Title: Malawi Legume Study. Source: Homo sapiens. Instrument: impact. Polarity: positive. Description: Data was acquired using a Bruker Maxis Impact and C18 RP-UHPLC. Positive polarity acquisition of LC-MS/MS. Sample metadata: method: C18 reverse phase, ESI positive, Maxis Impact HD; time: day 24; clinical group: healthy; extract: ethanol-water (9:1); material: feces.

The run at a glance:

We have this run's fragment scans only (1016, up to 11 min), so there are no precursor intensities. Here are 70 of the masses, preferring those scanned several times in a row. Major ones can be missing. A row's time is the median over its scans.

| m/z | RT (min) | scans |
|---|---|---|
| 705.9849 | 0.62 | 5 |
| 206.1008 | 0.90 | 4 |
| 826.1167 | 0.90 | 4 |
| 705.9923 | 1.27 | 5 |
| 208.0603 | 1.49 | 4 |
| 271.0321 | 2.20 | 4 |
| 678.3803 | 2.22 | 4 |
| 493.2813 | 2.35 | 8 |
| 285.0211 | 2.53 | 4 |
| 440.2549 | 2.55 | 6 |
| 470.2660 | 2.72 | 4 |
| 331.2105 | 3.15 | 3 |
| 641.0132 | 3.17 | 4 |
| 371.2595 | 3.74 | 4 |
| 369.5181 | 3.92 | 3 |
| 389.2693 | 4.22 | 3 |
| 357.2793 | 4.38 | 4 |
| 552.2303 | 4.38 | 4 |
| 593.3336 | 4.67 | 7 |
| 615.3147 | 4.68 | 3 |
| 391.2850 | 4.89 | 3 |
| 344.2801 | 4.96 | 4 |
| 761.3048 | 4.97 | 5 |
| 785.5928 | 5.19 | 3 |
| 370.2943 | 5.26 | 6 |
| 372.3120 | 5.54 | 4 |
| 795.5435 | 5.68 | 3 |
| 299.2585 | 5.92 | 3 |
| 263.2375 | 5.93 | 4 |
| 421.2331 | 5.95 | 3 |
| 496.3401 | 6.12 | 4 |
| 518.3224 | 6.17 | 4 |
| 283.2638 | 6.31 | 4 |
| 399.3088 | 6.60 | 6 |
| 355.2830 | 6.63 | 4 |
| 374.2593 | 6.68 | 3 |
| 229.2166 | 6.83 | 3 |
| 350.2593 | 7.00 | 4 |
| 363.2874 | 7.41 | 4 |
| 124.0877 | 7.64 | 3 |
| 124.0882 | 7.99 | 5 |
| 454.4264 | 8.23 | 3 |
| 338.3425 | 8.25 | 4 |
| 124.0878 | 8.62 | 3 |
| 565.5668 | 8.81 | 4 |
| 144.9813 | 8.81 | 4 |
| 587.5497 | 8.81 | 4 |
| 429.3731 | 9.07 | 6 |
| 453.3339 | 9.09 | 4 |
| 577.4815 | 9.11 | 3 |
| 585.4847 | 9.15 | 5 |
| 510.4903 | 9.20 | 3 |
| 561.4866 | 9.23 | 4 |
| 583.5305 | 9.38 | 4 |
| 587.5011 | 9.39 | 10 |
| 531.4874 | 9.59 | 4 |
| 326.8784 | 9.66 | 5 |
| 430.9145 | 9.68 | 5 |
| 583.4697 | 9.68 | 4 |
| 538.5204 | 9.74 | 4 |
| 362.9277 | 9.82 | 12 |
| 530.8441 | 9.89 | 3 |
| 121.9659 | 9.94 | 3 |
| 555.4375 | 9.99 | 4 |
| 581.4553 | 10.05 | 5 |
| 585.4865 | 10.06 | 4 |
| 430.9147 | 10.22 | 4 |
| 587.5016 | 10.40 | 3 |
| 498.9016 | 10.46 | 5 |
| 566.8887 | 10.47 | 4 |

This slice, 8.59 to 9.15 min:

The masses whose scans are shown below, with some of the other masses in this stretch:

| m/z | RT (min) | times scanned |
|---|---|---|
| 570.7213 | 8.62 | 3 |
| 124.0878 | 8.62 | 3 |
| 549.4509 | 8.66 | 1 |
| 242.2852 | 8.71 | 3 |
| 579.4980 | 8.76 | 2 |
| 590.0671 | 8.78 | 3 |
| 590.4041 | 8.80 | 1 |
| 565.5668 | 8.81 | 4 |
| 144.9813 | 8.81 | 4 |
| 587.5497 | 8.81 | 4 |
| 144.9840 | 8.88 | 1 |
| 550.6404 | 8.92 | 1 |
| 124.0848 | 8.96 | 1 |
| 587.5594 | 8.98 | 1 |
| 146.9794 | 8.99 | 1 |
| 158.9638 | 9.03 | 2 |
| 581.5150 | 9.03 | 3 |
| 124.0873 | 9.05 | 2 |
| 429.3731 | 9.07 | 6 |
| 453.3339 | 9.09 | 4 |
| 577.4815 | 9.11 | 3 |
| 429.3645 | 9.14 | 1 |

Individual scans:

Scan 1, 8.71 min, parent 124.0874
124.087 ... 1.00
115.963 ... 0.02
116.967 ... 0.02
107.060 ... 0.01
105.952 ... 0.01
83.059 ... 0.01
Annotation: Best ion formula, uncertain: C6H10N3+. A better scan would help confirm this.

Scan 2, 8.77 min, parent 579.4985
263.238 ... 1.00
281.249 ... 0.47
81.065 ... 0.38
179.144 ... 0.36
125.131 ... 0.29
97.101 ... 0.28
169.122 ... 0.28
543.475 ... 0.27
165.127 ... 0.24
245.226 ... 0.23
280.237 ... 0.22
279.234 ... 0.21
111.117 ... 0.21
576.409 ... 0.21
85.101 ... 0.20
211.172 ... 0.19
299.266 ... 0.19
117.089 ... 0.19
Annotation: Ion formula C36H67O5+; adduct and structure open.

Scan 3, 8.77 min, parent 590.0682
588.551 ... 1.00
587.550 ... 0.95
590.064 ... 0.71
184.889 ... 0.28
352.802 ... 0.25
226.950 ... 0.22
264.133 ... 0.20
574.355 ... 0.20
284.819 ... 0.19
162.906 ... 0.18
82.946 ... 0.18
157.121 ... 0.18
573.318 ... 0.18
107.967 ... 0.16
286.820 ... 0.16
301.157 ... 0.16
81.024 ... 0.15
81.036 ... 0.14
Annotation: Likely inorganic or metal-containing ion. A better scan would help confirm this. Estimated probability 0.78.

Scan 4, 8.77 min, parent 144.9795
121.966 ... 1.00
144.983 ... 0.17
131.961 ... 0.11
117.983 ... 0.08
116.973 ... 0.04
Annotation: Likely inorganic or metal-containing ion. A better scan would help confirm this. Estimated probability 0.75.

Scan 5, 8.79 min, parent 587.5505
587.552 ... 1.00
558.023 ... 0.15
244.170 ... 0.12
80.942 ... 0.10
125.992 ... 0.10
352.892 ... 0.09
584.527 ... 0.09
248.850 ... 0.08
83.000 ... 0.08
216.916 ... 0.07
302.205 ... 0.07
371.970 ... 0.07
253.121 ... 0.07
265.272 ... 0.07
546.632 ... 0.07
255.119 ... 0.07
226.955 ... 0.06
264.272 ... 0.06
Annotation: Best ion formula, uncertain: C36H72N2NaO2+. This ion alone may not settle the call.

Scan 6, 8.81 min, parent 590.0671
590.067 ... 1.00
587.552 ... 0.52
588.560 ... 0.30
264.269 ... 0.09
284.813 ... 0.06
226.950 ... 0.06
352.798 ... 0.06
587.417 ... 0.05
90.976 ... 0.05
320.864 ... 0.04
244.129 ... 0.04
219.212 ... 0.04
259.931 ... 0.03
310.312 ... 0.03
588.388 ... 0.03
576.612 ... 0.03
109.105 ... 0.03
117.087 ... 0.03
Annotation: Likely inorganic or metal-containing ion. Estimated probability 0.65.

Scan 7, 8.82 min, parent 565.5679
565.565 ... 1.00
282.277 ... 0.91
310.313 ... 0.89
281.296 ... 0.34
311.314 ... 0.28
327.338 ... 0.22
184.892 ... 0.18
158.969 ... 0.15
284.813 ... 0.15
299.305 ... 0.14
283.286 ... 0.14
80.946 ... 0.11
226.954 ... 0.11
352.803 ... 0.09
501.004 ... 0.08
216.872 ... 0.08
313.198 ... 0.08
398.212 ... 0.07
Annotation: Best ion formula, uncertain: C36H73N2O2+.

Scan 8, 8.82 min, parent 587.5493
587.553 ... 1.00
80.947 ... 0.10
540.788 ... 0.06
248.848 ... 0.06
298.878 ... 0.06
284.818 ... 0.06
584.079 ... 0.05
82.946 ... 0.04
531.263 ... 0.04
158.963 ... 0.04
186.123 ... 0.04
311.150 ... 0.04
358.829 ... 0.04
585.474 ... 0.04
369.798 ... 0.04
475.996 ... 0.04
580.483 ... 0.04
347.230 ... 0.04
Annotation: Best ion formula, uncertain: C36H72N2NaO2+. This ion alone may not settle the call.

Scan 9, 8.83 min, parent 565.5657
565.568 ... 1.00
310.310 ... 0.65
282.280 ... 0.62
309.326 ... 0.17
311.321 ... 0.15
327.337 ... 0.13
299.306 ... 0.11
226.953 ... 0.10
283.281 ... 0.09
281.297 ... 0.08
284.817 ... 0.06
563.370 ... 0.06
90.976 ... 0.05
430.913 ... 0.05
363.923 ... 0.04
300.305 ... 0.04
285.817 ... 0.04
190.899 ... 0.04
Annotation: Best ion formula, uncertain: C36H73N2O2+. A better scan would help confirm this. Estimated probability 0.78.
Chance of each structure for C36H72N2O2 [M+H]+:
- 0.24 N-[2-(hexadecanoylamino)ethyl]octadecanamide, CCCCCCCCCCCCCCCCCC(=O)NCCNC(=O)CCCCCCCCCCCCCCC
- 0.16 N-[4-(hexadecanoylamino)butyl]hexadecanamide, CCCCCCCCCCCCCCCC(=O)NCCCCNC(=O)CCCCCCCCCCCCCCC
- 0.60 not listed
Assigned peaks:
- 282.280 = C18H36NO+
- 299.306 = C18H39N2O+
- 309.326 = C20H41N2+
- 310.310 = C20H40NO+
- 327.337 = C20H43N2O+
- 565.568 = C36H73N2O2+ (precursor)

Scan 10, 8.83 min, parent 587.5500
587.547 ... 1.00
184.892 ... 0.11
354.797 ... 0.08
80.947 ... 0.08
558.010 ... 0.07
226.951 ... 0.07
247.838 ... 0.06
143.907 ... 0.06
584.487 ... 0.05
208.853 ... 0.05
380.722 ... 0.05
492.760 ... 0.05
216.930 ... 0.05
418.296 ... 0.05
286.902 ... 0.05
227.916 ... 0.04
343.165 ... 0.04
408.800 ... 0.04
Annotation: Likely inorganic or metal-containing ion. Estimated probability 0.65.

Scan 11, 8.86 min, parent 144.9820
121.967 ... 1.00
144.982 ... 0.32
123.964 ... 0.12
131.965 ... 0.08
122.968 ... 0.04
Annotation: Likely inorganic or metal-containing ion. Estimated probability 0.80.

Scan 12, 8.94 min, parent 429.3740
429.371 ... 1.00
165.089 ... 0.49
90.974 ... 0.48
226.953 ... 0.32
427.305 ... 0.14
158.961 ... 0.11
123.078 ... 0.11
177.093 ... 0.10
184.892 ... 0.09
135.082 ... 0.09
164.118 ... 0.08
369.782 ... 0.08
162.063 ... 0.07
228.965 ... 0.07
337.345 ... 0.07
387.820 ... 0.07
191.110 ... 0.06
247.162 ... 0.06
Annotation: Ion formula C29H49O2+; adduct and structure open. A better scan would help confirm this.

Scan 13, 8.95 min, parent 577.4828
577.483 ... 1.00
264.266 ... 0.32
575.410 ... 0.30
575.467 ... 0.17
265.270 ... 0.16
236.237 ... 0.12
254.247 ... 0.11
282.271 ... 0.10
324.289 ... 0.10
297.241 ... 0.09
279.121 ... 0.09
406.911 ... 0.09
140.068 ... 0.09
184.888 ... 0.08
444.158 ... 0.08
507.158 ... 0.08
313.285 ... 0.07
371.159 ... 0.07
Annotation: Best ion formula, uncertain: C36H65O5+. A better scan would help confirm this.

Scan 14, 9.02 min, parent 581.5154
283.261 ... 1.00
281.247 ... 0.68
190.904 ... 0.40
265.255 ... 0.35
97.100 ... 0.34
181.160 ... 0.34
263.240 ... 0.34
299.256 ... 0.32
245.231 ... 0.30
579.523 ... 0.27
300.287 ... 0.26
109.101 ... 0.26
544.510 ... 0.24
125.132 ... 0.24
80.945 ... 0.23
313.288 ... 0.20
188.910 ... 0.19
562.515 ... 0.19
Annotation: Ion formula C36H69O5+; adduct and structure open. A better scan would help confirm this.

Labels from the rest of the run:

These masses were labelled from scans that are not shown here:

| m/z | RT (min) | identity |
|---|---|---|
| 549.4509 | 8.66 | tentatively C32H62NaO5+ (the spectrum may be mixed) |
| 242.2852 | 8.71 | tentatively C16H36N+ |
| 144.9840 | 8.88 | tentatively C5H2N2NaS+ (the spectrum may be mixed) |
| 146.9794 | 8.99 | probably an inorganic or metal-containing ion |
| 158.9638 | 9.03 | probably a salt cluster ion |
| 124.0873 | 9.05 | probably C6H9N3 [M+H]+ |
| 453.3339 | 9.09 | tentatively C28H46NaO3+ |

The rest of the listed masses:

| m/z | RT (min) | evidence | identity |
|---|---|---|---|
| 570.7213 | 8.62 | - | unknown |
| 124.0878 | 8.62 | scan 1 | tentatively C6H10N3+ |
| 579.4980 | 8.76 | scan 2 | probably C36H67O5+ |
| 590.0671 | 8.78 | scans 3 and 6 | probably an inorganic or metal-containing ion |
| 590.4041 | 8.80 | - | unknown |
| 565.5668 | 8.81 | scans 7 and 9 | tentatively C36H73N2O2+ |
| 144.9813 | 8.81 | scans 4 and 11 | probably an inorganic or metal-containing ion |
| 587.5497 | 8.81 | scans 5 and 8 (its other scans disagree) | tentatively C36H72N2NaO2+ |
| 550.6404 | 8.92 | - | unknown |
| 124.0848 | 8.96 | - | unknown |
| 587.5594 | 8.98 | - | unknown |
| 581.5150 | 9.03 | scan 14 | probably C36H69O5+ |
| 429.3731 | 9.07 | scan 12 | probably C29H49O2+ |
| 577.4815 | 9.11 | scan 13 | tentatively C36H65O5+ |
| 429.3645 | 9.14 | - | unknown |